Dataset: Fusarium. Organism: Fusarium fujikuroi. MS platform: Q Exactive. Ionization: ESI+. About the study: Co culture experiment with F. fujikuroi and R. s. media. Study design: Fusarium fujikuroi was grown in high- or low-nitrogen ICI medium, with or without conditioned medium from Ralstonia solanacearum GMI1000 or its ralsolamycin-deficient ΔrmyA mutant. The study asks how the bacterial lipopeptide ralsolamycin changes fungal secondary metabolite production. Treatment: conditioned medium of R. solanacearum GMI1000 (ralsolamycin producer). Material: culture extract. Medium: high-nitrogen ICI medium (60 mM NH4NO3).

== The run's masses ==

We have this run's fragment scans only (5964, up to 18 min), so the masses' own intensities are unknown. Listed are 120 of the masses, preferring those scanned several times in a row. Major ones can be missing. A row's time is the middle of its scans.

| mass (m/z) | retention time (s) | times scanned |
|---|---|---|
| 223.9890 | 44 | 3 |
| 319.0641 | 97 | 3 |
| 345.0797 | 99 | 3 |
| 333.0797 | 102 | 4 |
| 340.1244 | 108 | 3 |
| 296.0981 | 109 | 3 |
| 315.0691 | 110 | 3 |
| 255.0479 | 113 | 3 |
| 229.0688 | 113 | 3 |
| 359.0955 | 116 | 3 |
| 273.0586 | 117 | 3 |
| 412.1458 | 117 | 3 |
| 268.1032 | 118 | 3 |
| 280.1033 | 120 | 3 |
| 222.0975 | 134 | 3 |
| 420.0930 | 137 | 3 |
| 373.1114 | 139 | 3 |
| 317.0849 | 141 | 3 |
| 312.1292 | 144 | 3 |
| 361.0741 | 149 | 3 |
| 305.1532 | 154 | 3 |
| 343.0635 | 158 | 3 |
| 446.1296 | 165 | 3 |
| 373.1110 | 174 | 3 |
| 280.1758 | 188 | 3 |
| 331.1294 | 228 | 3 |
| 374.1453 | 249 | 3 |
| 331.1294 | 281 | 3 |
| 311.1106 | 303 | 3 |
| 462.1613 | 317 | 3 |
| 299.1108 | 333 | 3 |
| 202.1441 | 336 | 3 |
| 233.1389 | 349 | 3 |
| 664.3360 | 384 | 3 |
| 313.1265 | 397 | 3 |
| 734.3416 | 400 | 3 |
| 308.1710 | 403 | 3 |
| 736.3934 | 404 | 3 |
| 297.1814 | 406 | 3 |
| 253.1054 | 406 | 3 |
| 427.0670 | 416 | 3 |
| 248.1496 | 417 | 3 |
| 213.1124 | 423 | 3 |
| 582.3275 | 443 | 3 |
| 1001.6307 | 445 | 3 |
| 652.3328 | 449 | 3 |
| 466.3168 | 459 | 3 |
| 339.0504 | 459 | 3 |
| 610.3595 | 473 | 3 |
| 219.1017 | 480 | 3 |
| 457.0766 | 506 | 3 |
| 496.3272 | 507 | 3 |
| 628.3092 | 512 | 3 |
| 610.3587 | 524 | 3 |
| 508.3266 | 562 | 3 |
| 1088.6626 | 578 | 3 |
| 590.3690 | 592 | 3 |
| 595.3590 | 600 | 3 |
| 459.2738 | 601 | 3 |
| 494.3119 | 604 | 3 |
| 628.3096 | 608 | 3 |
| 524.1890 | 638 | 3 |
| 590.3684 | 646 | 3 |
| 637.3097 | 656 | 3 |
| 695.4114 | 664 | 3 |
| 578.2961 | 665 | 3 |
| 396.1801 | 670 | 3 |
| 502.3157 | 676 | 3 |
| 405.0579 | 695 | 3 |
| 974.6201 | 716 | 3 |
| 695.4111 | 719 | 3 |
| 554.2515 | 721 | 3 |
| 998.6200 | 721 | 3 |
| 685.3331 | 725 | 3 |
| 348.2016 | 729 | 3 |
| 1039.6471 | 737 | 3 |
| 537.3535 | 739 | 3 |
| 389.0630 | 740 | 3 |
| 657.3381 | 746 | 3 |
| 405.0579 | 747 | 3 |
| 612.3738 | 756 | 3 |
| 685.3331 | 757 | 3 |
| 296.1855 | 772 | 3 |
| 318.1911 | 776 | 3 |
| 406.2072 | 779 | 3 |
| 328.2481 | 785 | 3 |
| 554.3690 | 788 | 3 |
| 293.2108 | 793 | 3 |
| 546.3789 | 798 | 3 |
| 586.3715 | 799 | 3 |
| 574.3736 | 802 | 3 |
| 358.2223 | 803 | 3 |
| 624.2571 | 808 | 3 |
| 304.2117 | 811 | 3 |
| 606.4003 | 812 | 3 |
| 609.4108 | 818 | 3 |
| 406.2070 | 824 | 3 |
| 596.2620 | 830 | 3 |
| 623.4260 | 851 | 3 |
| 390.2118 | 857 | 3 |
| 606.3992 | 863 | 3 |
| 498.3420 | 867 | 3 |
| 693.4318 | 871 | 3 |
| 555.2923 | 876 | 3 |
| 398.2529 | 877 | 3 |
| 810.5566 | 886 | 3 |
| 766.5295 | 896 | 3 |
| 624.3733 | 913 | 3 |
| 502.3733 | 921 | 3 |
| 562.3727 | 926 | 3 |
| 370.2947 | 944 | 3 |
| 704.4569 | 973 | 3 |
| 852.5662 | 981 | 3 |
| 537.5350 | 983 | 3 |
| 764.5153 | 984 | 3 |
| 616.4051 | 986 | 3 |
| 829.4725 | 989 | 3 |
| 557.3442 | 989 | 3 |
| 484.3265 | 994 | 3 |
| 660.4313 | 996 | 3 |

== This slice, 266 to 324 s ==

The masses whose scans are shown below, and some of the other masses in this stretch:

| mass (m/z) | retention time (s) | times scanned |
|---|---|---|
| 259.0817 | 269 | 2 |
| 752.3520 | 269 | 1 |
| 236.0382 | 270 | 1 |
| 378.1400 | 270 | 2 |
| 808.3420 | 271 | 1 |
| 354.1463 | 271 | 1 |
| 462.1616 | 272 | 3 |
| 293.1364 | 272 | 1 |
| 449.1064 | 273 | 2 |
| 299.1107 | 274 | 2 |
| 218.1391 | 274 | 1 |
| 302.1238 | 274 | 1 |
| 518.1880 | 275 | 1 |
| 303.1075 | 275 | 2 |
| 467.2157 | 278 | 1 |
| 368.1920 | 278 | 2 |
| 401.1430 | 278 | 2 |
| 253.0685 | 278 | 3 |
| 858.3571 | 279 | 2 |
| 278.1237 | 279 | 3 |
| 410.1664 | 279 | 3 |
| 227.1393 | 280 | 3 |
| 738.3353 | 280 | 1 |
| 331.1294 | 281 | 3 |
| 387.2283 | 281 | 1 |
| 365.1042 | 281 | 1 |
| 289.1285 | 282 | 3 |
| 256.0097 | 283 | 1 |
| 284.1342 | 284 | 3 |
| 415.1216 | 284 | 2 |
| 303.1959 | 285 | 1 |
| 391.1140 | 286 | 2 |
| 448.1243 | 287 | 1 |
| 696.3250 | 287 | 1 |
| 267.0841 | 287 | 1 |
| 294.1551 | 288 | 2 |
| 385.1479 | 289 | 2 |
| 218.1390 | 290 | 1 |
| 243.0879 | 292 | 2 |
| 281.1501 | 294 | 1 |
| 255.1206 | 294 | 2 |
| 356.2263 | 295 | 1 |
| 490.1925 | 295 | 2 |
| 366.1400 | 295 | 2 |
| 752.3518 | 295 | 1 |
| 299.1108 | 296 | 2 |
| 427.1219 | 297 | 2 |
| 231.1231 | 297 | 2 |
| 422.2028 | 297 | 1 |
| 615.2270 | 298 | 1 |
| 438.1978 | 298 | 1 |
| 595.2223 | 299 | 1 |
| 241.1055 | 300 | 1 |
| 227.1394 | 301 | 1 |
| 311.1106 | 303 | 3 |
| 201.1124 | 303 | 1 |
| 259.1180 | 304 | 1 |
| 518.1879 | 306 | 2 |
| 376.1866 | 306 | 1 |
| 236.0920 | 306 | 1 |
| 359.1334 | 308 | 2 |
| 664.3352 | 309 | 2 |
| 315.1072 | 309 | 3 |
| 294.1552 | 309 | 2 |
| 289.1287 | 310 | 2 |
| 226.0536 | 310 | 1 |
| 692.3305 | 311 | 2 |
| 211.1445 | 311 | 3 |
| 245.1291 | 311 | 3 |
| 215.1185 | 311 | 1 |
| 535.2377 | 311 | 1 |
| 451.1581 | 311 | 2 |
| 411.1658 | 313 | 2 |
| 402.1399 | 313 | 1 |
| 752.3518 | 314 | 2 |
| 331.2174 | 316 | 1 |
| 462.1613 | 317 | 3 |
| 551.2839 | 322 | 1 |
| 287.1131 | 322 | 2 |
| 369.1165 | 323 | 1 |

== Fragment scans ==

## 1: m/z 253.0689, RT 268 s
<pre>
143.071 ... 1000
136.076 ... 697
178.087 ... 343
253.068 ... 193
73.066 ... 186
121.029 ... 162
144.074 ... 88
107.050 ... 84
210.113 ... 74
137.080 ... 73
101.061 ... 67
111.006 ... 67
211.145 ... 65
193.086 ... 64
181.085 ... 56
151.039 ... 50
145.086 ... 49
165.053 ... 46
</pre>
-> Tentative composition C10H14NaO6+.
Assigned peaks:
73.066: C4H9O+ (C6H5NaO5 lost)
101.061: C5H9O2+ (C5H5NaO4 lost)
107.050: C7H7O+ (C3H7NaO5 lost)
111.006: C3H4NaO3+ (C7H10O3 lost)
121.029: C7H5O2+
145.086: C7H13O3+ (C3HNaO3 lost)
151.039: C8H7O3+
165.053: C7H10NaO3+ (C3H4O3 lost)
253.068: C10H14NaO6+ (precursor)

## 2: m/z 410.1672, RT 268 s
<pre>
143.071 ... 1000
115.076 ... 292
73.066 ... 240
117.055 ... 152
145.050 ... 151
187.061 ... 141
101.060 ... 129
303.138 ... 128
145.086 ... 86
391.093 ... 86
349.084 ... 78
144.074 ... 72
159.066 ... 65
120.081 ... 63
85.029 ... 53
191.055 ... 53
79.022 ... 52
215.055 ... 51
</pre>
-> Tentative composition C16H28NO11+.
Assigned peaks:
73.066: C4H9O+
85.029: C4H5O2+
101.060: C5H9O2+
115.076: C6H11O2+
117.055: C5H9O3+
145.050: C6H9O4+
145.086: C7H13O3+
159.066: C7H11O4+
187.061: C8H11O5+
191.055: C7H11O6+
215.055: C9H11O6+ (C7H17NO5 lost)

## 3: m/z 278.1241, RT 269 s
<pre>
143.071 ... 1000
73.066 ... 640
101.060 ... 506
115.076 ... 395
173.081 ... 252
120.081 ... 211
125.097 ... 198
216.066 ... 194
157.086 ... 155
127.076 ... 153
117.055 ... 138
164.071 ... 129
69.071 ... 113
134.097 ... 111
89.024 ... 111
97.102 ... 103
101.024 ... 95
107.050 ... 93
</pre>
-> Small ions: 127.076 C7H11O2+, 117.055 C5H9O3+, 115.076 C6H11O2+, 101.060 C5H9O2+, 101.024 C4H5O3+, 89.024 C3H5O3+.

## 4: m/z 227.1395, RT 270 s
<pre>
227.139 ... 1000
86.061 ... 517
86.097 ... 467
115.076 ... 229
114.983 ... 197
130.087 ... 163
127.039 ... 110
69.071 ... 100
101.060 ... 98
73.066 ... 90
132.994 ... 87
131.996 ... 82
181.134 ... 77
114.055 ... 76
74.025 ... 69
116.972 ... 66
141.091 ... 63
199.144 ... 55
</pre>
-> Tentative composition C11H19N2O3+. Class: Carboxylic acids and derivatives.
Assigned peaks:
69.071: C5H9+ (C6H10N2O3 lost)
73.066: C4H9O+ (C7H10N2O2 lost)
74.025: C2H4NO2+ (C9H15NO lost)
86.061: C4H8NO+ (C7H11NO2 lost)
86.097: C5H12N+ (C6H7NO3 lost)
101.060: C5H9O2+ (C6H10N2O lost)
114.055: C5H8NO2+ (C6H11NO lost)
115.076: C6H11O2+ (C5H8N2O lost)
127.039: C6H7O3+ (C5H12N2 lost)
130.087: C6H12NO2+ (C5H7NO lost)
141.091: C8H13O2+ (C3H6N2O lost)
181.134: C10H17N2O+ (CH2O2 lost)
199.144: C10H19N2O2+ (CO lost)
227.139: C11H19N2O3+ (precursor)

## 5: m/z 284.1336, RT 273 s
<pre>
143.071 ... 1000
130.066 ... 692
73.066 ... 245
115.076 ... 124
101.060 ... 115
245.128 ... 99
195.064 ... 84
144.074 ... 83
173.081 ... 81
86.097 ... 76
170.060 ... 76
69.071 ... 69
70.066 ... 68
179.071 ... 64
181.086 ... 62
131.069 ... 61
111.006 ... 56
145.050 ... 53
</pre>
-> Small ions: 115.076 C6H11O2+, 101.060 C5H9O2+, 86.097 C5H12N+. Formula candidates: C10H22NO8+, score 0.46.

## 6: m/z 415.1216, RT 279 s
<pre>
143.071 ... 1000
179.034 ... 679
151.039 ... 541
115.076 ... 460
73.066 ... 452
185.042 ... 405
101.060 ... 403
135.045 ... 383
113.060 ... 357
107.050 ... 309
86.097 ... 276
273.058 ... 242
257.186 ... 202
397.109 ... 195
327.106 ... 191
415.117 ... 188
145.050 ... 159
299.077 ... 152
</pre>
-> Small ions: 115.076 C6H11O2+, 113.060 C6H9O2+, 107.050 C7H7O+, 101.060 C5H9O2+, 86.097 C5H12N+.

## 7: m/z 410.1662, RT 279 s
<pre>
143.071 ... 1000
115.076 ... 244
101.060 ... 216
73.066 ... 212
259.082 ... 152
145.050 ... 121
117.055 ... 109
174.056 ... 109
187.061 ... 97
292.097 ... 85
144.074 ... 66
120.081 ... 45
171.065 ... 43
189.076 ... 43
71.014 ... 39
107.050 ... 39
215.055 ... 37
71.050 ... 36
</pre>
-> Tentative composition C16H28NO11+.
Assigned peaks:
73.066: C4H9O+
101.060: C5H9O2+
115.076: C6H11O2+
117.055: C5H9O3+
145.050: C6H9O4+
171.065: C8H11O4+
174.056: C10H8NO2+
187.061: C8H11O5+
189.076: C8H13O5+
259.082: C11H15O7+ (C5H13NO4 lost)

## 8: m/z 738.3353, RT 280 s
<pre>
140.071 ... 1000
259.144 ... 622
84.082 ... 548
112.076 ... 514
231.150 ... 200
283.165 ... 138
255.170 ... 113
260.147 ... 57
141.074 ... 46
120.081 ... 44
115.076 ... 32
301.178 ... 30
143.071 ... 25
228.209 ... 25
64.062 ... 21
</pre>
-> Small ions: 140.071 C7H10NO2+, 112.076 C6H10NO+, 84.082 C5H10N+.

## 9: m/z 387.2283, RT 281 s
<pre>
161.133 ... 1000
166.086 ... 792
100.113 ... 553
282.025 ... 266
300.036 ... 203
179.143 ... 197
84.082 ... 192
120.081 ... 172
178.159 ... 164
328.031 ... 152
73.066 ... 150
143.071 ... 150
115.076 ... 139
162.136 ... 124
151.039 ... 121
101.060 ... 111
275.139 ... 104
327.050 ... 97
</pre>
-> Tentative composition C22H31N2O4+.
Assigned peaks:
73.066: C4H9O+
84.082: C5H10N+
100.113: C6H14N+
101.060: C5H9O2+
115.076: C6H11O2+
120.081: C8H10N+
151.039: C8H7O3+
161.133: C12H17+
166.086: C9H12NO2+
178.159: C12H20N+
179.143: C12H19O+
275.139: C15H19N2O3+ (C7H12O lost)

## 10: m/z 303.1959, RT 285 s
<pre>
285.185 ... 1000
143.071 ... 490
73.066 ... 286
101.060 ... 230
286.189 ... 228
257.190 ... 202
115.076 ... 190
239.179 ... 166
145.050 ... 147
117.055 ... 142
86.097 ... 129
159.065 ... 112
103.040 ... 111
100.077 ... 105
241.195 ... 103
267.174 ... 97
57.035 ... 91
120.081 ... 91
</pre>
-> Small ions: 117.055 C5H9O3+, 115.076 C6H11O2+, 103.040 C4H7O3+, 101.060 C5H9O2+, 100.077 C5H10NO+, 86.097 C5H12N+.

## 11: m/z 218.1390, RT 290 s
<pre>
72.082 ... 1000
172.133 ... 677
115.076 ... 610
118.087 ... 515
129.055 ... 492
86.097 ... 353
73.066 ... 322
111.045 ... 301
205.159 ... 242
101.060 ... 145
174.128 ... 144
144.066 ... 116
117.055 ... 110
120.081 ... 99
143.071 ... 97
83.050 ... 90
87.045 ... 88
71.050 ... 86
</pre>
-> Composition C10H20NO4+; not identified further.
Assigned peaks:
71.050: C4H7O+ (C6H13NO3 lost)
72.082: C4H10N+ (C6H10O4 lost)
73.066: C4H9O+ (C6H11NO3 lost)
83.050: C5H7O+ (C5H13NO3 lost)
86.097: C5H12N+ (C5H8O4 lost)
87.045: C4H7O2+ (C6H13NO2 lost)
101.060: C5H9O2+ (C5H11NO2 lost)
111.045: C6H7O2+
115.076: C6H11O2+ (C4H9NO2 lost)
117.055: C5H9O3+ (C5H11NO lost)
118.087: C5H12NO2+ (C5H8O2 lost)
120.081: C8H10N+
129.055: C6H9O3+ (C4H11NO lost)
144.066: C6H10NO3+ (C4H10O lost)
172.133: C9H18NO2+ (CH2O2 lost)

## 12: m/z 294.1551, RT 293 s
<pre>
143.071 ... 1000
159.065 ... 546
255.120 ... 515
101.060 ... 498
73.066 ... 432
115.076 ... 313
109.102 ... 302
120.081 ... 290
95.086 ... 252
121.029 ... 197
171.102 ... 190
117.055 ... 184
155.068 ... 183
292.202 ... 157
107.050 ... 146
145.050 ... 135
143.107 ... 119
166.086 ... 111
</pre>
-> Composition C12H24NO7+; not identified further.
Assigned peaks:
73.066: C4H9O+
95.086: C7H11+ (C5H13NO7 lost)
101.060: C5H9O2+ (C7H15NO5 lost)
107.050: C7H7O+
109.102: C8H13+ (C4H11NO7 lost)
115.076: C6H11O2+ (C6H13NO5 lost)
117.055: C5H9O3+ (C7H15NO4 lost)
121.029: C7H5O2+
143.107: C8H15O2+ (C4H9NO5 lost)
145.050: C6H9O4+ (C6H15NO3 lost)
159.065: C7H11O4+ (C5H13NO3 lost)
166.086: C9H12NO2+
171.102: C9H15O3+ (C3H9NO4 lost)

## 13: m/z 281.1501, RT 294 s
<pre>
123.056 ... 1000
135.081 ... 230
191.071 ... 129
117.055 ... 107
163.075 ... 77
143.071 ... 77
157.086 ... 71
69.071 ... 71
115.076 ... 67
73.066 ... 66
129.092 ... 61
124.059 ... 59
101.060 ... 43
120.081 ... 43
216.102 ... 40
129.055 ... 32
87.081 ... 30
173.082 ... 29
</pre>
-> Formula candidates: C14H21N2O4+, score 0.69. If right, neutral C14H20N2O4, [M+H]+. Assuming C14H21N2O4+: assigned product ions: 216.102 C13H14NO2+, 191.071 C11H11O3+, 163.075 C10H11O2+, 157.086 C8H13O3+, 135.081 C9H11O+, 129.092 C7H13O2+, 123.056 C6H7N2O+, 120.081 C8H10N+, 117.055 C5H9O3+, 115.076 C6H11O2+, 101.060 C5H9O2+, 73.066 C4H9O+, 69.071 C5H9+.

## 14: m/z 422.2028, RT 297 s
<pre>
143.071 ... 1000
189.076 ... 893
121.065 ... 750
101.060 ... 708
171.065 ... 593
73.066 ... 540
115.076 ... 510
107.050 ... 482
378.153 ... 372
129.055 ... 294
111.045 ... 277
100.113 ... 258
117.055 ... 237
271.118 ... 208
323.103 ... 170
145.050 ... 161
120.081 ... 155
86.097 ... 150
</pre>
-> Small ions: 129.055 C6H9O3+, 121.065 C8H9O+, 120.081 C8H10N+, 117.055 C5H9O3+, 115.076 C6H11O2+, 111.045 C6H7O2+, 107.050 C7H7O+, 101.060 C5H9O2+, 100.113 C6H14N+, 86.097 C5H12N+.

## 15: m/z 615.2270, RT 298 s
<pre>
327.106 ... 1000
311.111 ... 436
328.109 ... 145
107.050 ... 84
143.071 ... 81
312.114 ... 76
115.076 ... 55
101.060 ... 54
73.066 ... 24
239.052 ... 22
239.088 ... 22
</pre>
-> Small ions: 115.076 C6H11O2+, 107.050 C7H7O+, 101.060 C5H9O2+.

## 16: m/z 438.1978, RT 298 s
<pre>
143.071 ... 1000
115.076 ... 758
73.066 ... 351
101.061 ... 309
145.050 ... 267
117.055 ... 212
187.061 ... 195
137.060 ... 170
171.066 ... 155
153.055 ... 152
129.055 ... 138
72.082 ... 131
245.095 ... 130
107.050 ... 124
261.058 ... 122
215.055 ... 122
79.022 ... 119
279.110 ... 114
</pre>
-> Small ions: 129.055 C6H9O3+, 117.055 C5H9O3+, 115.076 C6H11O2+, 107.050 C7H7O+, 101.061 C5H9O2+.

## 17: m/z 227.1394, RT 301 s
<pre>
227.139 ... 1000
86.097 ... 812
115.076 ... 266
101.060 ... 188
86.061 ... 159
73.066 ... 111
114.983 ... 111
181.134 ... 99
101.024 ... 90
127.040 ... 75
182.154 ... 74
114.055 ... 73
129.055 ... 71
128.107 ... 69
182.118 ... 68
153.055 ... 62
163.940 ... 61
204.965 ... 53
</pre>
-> Ion C11H19N2O3+, likely [M+H]+ of C11H18N2O3; structure open. Class: Carboxylic acids and derivatives.
Assigned peaks:
73.066: C4H9O+ (C7H10N2O2 lost)
86.061: C4H8NO+ (C7H11NO2 lost)
86.097: C5H12N+ (C6H7NO3 lost)
101.024: C4H5O3+ (C7H14N2 lost)
101.060: C5H9O2+ (C6H10N2O lost)
114.055: C5H8NO2+ (C6H11NO lost)
115.076: C6H11O2+ (C5H8N2O lost)
127.040: C6H7O3+ (C5H12N2 lost)
128.107: C7H14NO+ (C4H5NO2 lost)
129.055: C6H9O3+ (C5H10N2 lost)
153.055: C8H9O3+ (C3H10N2 lost)
181.134: C10H17N2O+ (CH2O2 lost)
182.118: C10H16NO2+ (CH3NO lost)
227.139: C11H19N2O3+ (precursor)
Ranked candidates for C11H18N2O3 [M+H]+:
0.06 CCC(C)C1NC(=O)C2C(O)CCN2C1=O
0.05 CCC(C)C1NC(=O)C2CC(O)CN2C1=O
0.03 CCC(C)C1NC(=O)C2CCC(O)N2C1=O
0.86 none of these

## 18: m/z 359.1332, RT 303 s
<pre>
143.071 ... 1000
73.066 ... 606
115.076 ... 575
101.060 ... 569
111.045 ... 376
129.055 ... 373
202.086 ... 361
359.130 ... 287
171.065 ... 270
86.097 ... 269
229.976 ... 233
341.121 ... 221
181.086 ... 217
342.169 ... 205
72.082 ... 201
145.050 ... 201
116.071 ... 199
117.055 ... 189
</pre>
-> Small ions: 129.055 C6H9O3+, 117.055 C5H9O3+, 116.071 C5H10NO2+, 115.076 C6H11O2+, 111.045 C6H7O2+, 101.060 C5H9O2+, 86.097 C5H12N+.

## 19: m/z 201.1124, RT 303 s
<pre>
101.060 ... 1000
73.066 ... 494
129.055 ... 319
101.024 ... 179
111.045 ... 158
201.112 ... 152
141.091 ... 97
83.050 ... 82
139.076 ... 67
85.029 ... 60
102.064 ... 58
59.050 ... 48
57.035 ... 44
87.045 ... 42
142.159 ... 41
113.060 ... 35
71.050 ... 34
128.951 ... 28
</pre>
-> Composition C10H17O4+; not identified further.
Assigned peaks:
57.035: C3H5O+ (C7H12O3 lost)
59.050: C3H7O+ (C7H10O3 lost)
73.066: C4H9O+ (C6H8O3 lost)
83.050: C5H7O+ (C5H10O3 lost)
85.029: C4H5O2+ (C6H12O2 lost)
87.045: C4H7O2+ (C6H10O2 lost)
101.024: C4H5O3+ (C6H12O lost)
101.060: C5H9O2+ (C5H8O2 lost)
111.045: C6H7O2+ (C4H10O2 lost)
129.055: C6H9O3+ (C4H8O lost)
139.076: C8H11O2+ (C2H6O2 lost)
141.091: C8H13O2+ (C2H4O2 lost)
201.112: C10H17O4+ (precursor)

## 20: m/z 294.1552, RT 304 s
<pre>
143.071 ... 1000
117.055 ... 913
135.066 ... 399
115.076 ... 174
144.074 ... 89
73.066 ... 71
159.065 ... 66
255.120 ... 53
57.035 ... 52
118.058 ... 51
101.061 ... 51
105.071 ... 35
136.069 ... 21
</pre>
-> Ion C12H24NO7+, likely [M+NH4]+ of C12H20O7; structure open.
Assigned peaks:
57.035: C3H5O+
73.066: C4H9O+
101.061: C5H9O2+ (C7H15NO5 lost)
115.076: C6H11O2+ (C6H13NO5 lost)
117.055: C5H9O3+ (C7H15NO4 lost)
135.066: C5H11O4+ (C7H13NO3 lost)
159.065: C7H11O4+ (C5H13NO3 lost)

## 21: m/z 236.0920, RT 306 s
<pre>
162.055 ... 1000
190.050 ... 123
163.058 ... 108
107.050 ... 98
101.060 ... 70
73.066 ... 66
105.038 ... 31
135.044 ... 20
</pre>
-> Ion C12H14NO4+, likely [M+H]+ of C12H13NO4; structure open.
Assigned peaks:
73.066: C4H9O+ (C8H5NO3 lost)
101.060: C5H9O2+ (C7H5NO2 lost)
107.050: C7H7O+ (C5H7NO3 lost)
162.055: C9H8NO2+ (C3H6O2 lost)
190.050: C10H8NO3+ (C2H6O lost)
Ranked candidates for C12H13NO4 [M+H]+:
0.11 CCOC(=O)CC1C(=O)Nc2ccc(O)cc21 (in silico)
0.89 none of these

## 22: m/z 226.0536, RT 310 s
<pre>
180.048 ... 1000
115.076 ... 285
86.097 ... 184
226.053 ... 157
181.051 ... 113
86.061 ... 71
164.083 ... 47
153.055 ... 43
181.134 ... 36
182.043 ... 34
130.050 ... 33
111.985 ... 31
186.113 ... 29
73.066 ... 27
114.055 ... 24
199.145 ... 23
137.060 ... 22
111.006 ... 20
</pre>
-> Ion C10H12NO3S+; neutral C10H11NO3S, RDBE 6; structure open.
Assigned peaks:
86.061: C4H8NO+ (C6H4O2S lost)
153.055: C8H9O3+ (C2H3NS lost)
180.048: C9H10NOS+ (CH2O2 lost)
226.053: C10H12NO3S+ (precursor)

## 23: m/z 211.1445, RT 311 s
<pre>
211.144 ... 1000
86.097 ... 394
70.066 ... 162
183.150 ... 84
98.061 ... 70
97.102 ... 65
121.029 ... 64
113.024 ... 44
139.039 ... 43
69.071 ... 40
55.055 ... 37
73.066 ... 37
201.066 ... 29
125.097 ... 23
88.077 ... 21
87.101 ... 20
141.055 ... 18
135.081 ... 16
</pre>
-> Composition C11H19N2O2+; not identified further.
Assigned peaks:
55.055: C4H7+ (C7H12N2O2 lost)
69.071: C5H9+ (C6H10N2O2 lost)
70.066: C4H8N+ (C7H11NO2 lost)
73.066: C4H9O+ (C7H10N2O lost)
86.097: C5H12N+ (C6H7NO2 lost)
88.077: C4H10NO+ (C7H9NO lost)
97.102: C7H13+ (C4H6N2O2 lost)
98.061: C5H8NO+ (C6H11NO lost)
125.097: C8H13O+ (C3H6N2O lost)
135.081: C9H11O+ (C2H8N2O lost)
183.150: C10H19N2O+ (CO lost)
211.144: C11H19N2O2+ (precursor)
Ranked candidates for C11H18N2O2 [M+H]+:
0.25 Cyclo(proline-leucine), CC(C)CC1NC(=O)C2CCCN2C1=O
0.75 none of these

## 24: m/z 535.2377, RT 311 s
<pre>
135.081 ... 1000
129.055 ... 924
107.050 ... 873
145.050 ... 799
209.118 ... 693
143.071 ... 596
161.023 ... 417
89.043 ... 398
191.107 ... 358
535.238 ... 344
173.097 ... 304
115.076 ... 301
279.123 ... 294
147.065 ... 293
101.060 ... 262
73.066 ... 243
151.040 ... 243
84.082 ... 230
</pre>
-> Small ions: 135.081 C9H11O+, 129.055 C6H9O3+, 115.076 C6H11O2+, 107.050 C7H7O+, 101.060 C5H9O2+, 84.082 C5H10N+.

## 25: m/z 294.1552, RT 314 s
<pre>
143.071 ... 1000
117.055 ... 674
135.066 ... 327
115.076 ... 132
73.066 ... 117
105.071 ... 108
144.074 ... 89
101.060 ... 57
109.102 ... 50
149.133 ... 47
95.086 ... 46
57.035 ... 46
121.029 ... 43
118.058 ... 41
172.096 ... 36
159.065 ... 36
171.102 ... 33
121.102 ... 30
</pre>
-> Ion C12H24NO7+, likely [M+NH4]+ of C12H20O7; structure open.
Assigned peaks:
57.035: C3H5O+
73.066: C4H9O+
95.086: C7H11+ (C5H13NO7 lost)
101.060: C5H9O2+ (C7H15NO5 lost)
105.071: C8H9+
109.102: C8H13+ (C4H11NO7 lost)
115.076: C6H11O2+ (C6H13NO5 lost)
117.055: C5H9O3+ (C7H15NO4 lost)
121.029: C7H5O2+
135.066: C5H11O4+ (C7H13NO3 lost)
149.133: C11H17+

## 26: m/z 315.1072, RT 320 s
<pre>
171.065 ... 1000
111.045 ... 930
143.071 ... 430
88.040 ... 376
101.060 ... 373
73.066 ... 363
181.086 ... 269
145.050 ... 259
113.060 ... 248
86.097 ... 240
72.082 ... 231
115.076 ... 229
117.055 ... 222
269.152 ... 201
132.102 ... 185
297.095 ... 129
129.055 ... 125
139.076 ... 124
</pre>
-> Precursor loses C6H8O6 to 139.076. Small ions: 132.102 C6H14NO2+, 129.055 C6H9O3+, 117.055 C5H9O3+, 115.076 C6H11O2+, 113.060 C6H9O2+, 111.045 C6H7O2+, 101.060 C5H9O2+, 88.040 C3H6NO2+, 86.097 C5H12N+.

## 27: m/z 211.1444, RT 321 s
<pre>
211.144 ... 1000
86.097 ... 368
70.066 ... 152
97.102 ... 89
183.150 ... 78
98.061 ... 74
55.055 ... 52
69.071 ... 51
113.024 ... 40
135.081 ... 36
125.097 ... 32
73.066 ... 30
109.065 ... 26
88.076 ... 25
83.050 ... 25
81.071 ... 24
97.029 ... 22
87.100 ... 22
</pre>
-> Likely Cyclo(proline-leucine), CC(C)CC1NC(=O)C2CCCN2C1=O or a close isomer (C11H18N2O2, [M+H]+). Class: Carboxylic acids and derivatives.
Assigned peaks:
55.055: C4H7+ (C7H12N2O2 lost)
69.071: C5H9+ (C6H10N2O2 lost)
70.066: C4H8N+ (C7H11NO2 lost)
73.066: C4H9O+ (C7H10N2O lost)
81.071: C6H9+ (C5H10N2O2 lost)
83.050: C5H7O+ (C6H12N2O lost)
86.097: C5H12N+ (C6H7NO2 lost)
88.076: C4H10NO+ (C7H9NO lost)
97.029: C5H5O2+ (C6H14N2 lost)
97.102: C7H13+ (C4H6N2O2 lost)
98.061: C5H8NO+ (C6H11NO lost)
109.065: C7H9O+ (C4H10N2O lost)
125.097: C8H13O+ (C3H6N2O lost)
135.081: C9H11O+ (C2H8N2O lost)
183.150: C10H19N2O+ (CO lost)
211.144: C11H19N2O2+ (precursor)
Ranked candidates for C11H18N2O2 [M+H]+:
0.44 Cyclo(proline-leucine), CC(C)CC1NC(=O)C2CCCN2C1=O
0.56 none of these

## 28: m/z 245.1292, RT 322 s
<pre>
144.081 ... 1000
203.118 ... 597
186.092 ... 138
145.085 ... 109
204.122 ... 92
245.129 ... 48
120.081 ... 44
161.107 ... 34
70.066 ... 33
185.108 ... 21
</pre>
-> Ion C14H17N2O2+, likely [M+H]+ of C14H16N2O2; structure open.
Assigned peaks:
120.081: C8H10N+ (C6H7NO2 lost)
144.081: C10H10N+ (C4H7NO2 lost)
186.092: C12H12NO+ (C2H5NO lost)
203.118: C12H15N2O+ (C2H2O lost)
245.129: C14H17N2O2+ (precursor)

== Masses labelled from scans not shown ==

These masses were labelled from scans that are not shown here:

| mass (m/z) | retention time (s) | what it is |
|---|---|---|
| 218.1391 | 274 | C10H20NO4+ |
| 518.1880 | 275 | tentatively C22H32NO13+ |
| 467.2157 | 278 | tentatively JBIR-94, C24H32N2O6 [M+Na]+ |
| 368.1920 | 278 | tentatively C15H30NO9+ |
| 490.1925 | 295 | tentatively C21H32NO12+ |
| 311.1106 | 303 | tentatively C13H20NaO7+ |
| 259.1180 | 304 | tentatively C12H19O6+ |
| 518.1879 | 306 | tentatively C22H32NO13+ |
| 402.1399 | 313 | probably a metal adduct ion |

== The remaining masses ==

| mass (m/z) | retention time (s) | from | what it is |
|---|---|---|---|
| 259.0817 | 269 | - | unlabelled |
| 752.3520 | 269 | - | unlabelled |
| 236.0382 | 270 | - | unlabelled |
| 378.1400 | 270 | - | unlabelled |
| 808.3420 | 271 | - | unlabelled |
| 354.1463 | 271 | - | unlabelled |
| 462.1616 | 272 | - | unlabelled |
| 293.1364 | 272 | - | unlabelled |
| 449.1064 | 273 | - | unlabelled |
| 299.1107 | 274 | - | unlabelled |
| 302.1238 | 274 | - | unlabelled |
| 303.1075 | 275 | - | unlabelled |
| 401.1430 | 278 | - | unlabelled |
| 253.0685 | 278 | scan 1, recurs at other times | tentatively C10H14NaO6+ (perhaps background, or a peak's tail) |
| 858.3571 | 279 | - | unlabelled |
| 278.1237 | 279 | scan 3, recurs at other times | unlabelled (perhaps background, or a peak's tail) |
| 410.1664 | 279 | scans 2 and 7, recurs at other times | tentatively C16H28NO11+ (perhaps background, or a peak's tail) |
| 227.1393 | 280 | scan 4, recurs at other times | tentatively C11H19N2O3+ (perhaps background, or a peak's tail) |
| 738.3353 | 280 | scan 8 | unlabelled |
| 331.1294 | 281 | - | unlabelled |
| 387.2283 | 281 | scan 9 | tentatively C22H31N2O4+ |
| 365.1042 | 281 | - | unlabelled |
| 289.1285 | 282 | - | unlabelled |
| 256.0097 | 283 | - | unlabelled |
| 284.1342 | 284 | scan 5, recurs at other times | unlabelled (perhaps background, or a peak's tail) |
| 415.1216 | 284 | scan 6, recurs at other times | unlabelled (perhaps background, or a peak's tail) |
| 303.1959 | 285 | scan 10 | unlabelled |
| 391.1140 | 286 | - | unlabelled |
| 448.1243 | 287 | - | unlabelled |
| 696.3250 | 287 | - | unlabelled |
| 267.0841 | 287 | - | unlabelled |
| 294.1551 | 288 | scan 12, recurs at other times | C12H24NO7+ (perhaps background, or a peak's tail) |
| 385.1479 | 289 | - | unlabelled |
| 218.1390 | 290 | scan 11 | C10H20NO4+ |
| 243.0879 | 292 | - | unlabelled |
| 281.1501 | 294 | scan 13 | unlabelled |
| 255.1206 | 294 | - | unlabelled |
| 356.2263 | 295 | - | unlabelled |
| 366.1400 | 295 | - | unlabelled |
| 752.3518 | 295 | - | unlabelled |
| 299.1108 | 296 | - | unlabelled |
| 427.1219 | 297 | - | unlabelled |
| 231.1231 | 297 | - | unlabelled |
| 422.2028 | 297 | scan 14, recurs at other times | unlabelled (perhaps background, or a peak's tail) |
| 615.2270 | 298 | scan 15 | unlabelled |
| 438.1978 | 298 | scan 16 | unlabelled |
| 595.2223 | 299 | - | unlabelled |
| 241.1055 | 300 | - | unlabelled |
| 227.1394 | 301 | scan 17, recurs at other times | probably C11H18N2O3 [M+H]+ (perhaps background, or a peak's tail) |
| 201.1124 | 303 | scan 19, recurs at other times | C10H17O4+ (perhaps background, or a peak's tail) |
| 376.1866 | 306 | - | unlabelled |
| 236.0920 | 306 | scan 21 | probably C12H13NO4 [M+H]+ |
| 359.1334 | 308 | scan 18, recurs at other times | unlabelled (perhaps background, or a peak's tail) |
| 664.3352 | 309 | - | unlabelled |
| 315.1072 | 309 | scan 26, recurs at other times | unlabelled (perhaps background, or a peak's tail) |
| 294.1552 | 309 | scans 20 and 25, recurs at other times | probably C12H20O7 [M+NH4]+ (perhaps background, or a peak's tail) |
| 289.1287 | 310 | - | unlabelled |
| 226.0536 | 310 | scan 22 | C10H12NO3S+ |
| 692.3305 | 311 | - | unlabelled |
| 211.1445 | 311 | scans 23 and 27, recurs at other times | likely Cyclo(proline-leucine) or an isomer, C11H18N2O2 [M+H]+ (perhaps background, or a peak's tail) |
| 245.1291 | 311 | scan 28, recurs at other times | probably C14H16N2O2 [M+H]+ (perhaps background, or a peak's tail) |
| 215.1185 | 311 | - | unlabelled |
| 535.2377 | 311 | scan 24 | unlabelled |
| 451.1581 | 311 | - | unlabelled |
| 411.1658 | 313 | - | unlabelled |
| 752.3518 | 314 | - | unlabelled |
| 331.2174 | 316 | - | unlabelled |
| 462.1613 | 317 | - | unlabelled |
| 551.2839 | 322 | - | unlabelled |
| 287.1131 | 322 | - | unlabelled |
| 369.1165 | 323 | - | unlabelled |